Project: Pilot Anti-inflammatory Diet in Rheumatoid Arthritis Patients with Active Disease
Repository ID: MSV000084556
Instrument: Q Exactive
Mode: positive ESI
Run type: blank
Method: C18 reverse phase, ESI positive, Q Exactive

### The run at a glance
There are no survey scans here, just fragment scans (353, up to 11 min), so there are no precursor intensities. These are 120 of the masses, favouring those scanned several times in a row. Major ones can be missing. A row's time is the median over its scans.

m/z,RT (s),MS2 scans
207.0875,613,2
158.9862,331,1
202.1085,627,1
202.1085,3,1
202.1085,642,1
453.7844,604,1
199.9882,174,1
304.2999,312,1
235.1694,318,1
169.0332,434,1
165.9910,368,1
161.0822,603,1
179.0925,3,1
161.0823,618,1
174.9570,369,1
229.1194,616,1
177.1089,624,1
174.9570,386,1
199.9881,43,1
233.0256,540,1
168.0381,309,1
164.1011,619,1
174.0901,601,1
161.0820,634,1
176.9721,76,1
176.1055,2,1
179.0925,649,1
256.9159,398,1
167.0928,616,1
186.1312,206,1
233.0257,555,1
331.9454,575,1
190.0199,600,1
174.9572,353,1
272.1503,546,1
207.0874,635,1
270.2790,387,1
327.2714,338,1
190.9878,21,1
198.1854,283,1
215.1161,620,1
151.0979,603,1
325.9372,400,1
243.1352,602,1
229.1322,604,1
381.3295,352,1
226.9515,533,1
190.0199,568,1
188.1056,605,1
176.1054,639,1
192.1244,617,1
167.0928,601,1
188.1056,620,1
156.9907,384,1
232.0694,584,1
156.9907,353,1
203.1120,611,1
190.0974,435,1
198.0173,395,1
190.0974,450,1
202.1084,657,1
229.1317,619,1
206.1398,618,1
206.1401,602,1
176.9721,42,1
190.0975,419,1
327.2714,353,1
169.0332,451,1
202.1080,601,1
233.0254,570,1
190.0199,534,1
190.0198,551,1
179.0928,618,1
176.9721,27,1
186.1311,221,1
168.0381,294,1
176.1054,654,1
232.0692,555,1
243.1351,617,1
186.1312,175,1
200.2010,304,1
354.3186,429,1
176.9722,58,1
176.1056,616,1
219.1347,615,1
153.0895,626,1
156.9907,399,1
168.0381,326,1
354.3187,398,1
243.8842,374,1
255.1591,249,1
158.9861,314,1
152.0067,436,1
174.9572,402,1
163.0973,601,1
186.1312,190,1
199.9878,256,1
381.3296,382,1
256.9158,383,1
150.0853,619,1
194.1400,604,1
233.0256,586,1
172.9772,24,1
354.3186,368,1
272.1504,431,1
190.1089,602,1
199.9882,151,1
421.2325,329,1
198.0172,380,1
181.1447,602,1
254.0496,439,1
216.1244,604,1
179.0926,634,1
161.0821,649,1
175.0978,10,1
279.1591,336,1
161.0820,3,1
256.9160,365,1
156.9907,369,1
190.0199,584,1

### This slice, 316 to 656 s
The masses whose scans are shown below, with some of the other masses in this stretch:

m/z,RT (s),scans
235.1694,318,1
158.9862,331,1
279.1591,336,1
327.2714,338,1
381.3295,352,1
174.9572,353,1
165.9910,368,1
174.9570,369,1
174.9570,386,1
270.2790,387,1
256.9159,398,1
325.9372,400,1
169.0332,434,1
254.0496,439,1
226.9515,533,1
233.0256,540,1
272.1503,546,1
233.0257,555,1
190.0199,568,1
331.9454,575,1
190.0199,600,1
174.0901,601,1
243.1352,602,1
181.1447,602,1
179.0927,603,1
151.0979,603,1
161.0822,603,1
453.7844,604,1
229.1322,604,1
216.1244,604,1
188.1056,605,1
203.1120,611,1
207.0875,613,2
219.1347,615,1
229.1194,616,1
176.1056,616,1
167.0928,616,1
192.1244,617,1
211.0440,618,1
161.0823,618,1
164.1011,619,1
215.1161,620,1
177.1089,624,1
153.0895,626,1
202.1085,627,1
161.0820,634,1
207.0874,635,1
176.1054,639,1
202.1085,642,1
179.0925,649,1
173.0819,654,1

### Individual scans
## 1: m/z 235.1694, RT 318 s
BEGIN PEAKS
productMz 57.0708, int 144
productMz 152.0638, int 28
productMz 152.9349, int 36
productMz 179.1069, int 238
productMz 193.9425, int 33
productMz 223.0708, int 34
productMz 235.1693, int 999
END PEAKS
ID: Likely formula C15H22O2 ([M+H]+, ion C15H23O2+).
Chance of each structure for C15H22O2 [M+H]+: 0.47 3,5-Ditert-butyl-4-hydroxybenzaldehyde, CC(C)(C)c1cc(C=O)cc(C(C)(C)C)c1O; 0.06 3,5-Di-tert-butylsalicylaldehyde, CC(C)(C)c1cc(C=O)c(O)c(C(C)(C)C)c1; 0.03 butan-2-yl 4-tert-butylbenzoate, CCC(C)OC(=O)c1ccc(C(C)(C)C)cc1; 0.44 something else
Peaks: m/z 235.1693 precursor; m/z 179.1069 C11H15O2+ loss of C4H8; m/z 57.0708 C4H9+

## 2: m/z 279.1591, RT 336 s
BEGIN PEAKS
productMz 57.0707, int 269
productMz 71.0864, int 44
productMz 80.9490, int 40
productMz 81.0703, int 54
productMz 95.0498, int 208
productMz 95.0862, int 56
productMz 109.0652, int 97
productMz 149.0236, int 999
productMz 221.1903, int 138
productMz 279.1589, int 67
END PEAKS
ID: Likely formula C16H22O4 ([M+H]+, ion C16H23O4+). Class: Benzene and substituted derivatives.
Chance of each structure for C16H22O4 [M+H]+: 0.27 O=C1CCC2(CC1)OOC1(O2)C2CC3CC(C2)CC1C3; 0.17 Diisobutyl phthalate, CC(C)COC(=O)c1ccccc1C(=O)OCC(C)C; 0.12 Dibutyl phthalate, CCCCOC(=O)c1ccccc1C(=O)OCCCC; 0.05 MEHP, CCCCC(CC)COC(=O)c1ccccc1C(=O)O; 0.03 Octyl hydrogen phthalate, CCCCCCCCOC(=O)c1ccccc1C(=O)O; 0.36 something else
Peaks: m/z 279.1589 precursor; m/z 149.0236 C8H5O3+; m/z 109.0652 C7H9O+; m/z 95.0862 C7H11+; m/z 95.0498 C6H7O+; m/z 81.0703 C6H9+; m/z 71.0864 C5H11+; m/z 57.0707 C4H9+

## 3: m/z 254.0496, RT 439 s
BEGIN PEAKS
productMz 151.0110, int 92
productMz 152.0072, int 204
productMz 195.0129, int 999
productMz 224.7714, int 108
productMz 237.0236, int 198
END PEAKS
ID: Level 4: C8H10ClF2N3O2 | [M+H]+.
Peaks: m/z 237.0236 C8H8ClF2N2O2+ loss of NH3; m/z 195.0129 C6H6ClF2N2O+ loss of C2H5NO; m/z 152.0072 C5H5ClF2N+

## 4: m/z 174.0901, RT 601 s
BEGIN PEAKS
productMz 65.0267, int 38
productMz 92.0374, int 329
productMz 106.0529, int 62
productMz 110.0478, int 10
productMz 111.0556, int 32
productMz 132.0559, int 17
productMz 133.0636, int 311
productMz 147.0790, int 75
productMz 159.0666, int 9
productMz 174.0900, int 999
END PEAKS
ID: Mass differences fit HCN to 147.0790.

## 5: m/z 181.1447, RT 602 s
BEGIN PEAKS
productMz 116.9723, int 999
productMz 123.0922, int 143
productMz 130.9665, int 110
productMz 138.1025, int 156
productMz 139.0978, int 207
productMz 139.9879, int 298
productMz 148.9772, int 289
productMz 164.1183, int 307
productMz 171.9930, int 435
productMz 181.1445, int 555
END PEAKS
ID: Likely formula C9H16N4 ([M+H]+, ion C9H17N4+). Some main peaks are unassigned, so the spectrum may be mixed.

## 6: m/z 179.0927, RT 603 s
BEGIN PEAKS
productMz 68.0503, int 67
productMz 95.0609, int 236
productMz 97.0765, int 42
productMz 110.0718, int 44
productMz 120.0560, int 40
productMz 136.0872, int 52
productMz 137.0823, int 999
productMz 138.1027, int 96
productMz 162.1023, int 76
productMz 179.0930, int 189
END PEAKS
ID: Likely formula C8H10N4O ([M+H]+, ion C8H11N4O+).
Peaks: m/z 179.0930 precursor; m/z 137.0823 C6H9N4+ loss of C2H2O; m/z 136.0872 C7H10N3+ loss of HNCO; m/z 120.0560 C6H6N3+ loss of C2H5NO; m/z 110.0718 C5H8N3+ loss of C3H3NO; m/z 97.0765 C5H9N2+ loss of C3H2N2O; m/z 95.0609 C5H7N2+ loss of C3H4N2O; m/z 68.0503 C4H6N+

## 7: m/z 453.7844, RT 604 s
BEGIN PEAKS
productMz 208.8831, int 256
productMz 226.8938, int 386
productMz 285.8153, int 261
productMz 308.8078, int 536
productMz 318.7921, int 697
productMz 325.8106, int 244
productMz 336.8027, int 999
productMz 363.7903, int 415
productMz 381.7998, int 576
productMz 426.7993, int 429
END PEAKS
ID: Reads as inorganic or metal-containing ion.

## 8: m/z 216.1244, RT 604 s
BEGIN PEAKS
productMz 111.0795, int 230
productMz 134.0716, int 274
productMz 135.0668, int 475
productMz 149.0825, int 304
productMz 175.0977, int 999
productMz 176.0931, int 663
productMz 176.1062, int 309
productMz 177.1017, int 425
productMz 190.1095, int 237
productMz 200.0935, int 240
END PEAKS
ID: Tentative composition C11H14N5+.
Peaks: m/z 200.0935 C10H10N5+ loss of CH4; m/z 190.1095 C9H12N5+ loss of C2H2; m/z 177.1017 C8H11N5+•; m/z 176.1062 C9H12N4+•; m/z 176.0931 C8H10N5+ loss of C3H4; m/z 175.0977 C9H11N4+ loss of C2H3N; m/z 149.0825 C7H9N4+ loss of C4H5N; m/z 135.0668 C6H7N4+ loss of C5H7N; m/z 134.0716 C7H8N3+ loss of C4H6N2

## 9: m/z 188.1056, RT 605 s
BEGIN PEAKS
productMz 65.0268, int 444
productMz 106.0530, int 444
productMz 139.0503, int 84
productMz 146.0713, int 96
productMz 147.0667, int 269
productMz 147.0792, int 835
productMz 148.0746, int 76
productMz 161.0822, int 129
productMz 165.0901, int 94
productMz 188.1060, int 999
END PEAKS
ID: Unassigned.

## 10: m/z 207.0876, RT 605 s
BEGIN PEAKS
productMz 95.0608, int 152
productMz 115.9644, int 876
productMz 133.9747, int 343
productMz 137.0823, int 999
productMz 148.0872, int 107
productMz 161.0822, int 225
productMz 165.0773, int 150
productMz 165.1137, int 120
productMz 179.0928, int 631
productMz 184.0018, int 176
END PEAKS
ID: Tentative composition C9H11N4O2+. This spectrum alone may not be enough to confirm it.
Peaks: m/z 179.0928 C8H11N4O+ loss of CO; m/z 165.0773 C7H9N4O+ loss of C2H2O; m/z 161.0822 C8H9N4+ loss of CH2O2; m/z 148.0872 C8H10N3+ loss of CHNO2; m/z 137.0823 C6H9N4+ loss of C3H2O2; m/z 95.0608 C5H7N2+

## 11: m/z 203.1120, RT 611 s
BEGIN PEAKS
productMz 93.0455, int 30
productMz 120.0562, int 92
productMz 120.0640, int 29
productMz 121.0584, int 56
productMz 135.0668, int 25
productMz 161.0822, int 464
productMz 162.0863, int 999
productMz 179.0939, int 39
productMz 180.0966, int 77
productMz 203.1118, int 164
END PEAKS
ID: Ion formula C10H12N5+; adduct and structure open. The selected precursor is its M+1 isotope peak.

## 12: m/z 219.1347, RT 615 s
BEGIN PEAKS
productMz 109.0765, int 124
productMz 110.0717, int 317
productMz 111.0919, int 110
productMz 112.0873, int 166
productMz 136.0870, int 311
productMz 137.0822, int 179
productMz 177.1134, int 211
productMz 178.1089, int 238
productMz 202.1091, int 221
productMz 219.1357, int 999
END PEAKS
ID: Ion formula C10H15N6+; adduct and structure open.
Peaks: m/z 219.1357 precursor; m/z 202.1091 C10H12N5+ loss of NH3; m/z 178.1089 C8H12N5+ loss of C2H3N; m/z 137.0822 C6H9N4+ loss of C4H6N2; m/z 136.0870 C7H10N3+ loss of C3H5N3; m/z 112.0873 C5H10N3+; m/z 111.0919 C6H11N2+; m/z 110.0717 C5H8N3+; m/z 109.0765 C6H9N2+

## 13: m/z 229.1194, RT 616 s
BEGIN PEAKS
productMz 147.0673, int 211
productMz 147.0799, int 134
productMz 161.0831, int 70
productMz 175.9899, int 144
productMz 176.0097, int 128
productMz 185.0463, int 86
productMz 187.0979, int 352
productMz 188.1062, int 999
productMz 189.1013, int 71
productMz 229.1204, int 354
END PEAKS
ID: No annotation.

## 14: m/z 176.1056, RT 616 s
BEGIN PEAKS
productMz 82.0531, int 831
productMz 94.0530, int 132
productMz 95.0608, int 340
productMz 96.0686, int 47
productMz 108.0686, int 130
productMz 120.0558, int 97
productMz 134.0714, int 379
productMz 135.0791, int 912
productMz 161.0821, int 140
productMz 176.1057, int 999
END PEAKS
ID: Not annotated.

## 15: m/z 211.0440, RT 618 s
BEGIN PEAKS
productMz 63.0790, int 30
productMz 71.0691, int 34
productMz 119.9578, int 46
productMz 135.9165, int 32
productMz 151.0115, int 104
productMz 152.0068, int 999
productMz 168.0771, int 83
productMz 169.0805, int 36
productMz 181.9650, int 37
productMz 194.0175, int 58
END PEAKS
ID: Candidate ion formulas, none certain: C6H16BrN2O+ 0.21.

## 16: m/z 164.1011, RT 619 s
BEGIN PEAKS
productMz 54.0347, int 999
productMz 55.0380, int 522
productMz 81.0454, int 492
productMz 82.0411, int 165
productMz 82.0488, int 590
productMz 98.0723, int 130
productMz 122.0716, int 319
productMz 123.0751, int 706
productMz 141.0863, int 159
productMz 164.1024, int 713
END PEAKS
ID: No confident match or formula.

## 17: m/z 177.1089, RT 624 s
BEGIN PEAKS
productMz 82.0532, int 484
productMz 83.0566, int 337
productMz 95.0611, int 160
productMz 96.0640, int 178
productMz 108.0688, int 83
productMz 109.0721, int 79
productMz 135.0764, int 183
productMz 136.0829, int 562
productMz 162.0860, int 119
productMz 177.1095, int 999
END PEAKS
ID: Unassigned.

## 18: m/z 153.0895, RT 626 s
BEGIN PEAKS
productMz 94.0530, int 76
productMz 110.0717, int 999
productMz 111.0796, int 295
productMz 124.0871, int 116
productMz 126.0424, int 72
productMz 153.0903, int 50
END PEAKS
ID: Mass differences fit C2H2O to 111.0796.

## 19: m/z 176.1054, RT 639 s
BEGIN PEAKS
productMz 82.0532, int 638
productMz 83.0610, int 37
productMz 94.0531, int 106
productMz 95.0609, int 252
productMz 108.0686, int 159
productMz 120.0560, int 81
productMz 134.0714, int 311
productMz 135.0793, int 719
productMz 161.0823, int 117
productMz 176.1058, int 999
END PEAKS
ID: No confident match or formula.

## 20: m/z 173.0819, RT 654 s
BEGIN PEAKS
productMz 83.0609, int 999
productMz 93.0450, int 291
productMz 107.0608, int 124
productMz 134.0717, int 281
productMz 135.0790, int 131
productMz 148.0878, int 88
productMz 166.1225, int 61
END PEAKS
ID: Formula C9H8N4 ([M+H]+), rings plus double bonds: 8. No structure assigned.
Peaks: m/z 134.0717 C7H8N3+ loss of C2HN; m/z 107.0608 C6H7N2+ loss of C3H2N2; m/z 93.0450 C5H5N2+ loss of C4H4N2

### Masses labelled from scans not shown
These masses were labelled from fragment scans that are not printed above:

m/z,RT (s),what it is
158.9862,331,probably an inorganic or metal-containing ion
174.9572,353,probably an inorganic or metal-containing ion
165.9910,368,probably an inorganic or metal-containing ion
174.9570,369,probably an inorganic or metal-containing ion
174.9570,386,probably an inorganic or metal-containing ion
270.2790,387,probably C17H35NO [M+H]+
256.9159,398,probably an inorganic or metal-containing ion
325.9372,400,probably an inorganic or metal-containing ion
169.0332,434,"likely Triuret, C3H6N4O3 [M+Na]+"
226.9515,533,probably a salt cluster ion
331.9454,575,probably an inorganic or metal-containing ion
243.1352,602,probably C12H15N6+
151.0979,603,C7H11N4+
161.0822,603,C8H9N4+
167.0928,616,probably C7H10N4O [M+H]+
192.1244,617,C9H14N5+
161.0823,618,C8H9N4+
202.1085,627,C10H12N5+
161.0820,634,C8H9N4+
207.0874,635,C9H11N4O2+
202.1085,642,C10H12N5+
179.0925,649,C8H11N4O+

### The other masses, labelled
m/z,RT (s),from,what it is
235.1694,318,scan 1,probably C15H22O2 [M+H]+
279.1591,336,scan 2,probably C16H22O4 [M+H]+
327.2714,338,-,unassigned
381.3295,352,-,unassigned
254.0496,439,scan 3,probably C8H10ClF2N3O2 [M+H]+
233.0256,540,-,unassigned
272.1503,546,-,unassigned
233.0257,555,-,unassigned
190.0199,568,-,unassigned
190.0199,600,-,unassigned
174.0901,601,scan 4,unassigned
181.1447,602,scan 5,probably C9H16N4 [M+H]+ (the spectrum may be mixed)
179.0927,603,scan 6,probably C8H10N4O [M+H]+
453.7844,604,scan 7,probably an inorganic or metal-containing ion
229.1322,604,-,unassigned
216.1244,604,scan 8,tentatively C11H14N5+
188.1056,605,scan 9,unassigned
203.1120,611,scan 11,perhaps an isotope peak of C10H12N5+
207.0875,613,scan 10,tentatively C9H11N4O2+
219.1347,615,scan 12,C10H15N6+
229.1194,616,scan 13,unassigned
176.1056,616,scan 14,unassigned
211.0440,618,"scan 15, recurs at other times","unassigned (perhaps background, or a peak's tail)"
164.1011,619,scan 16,unassigned
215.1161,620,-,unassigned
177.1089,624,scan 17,unassigned
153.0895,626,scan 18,unassigned
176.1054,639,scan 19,unassigned
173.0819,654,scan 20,probably C9H8N4 [M+H]+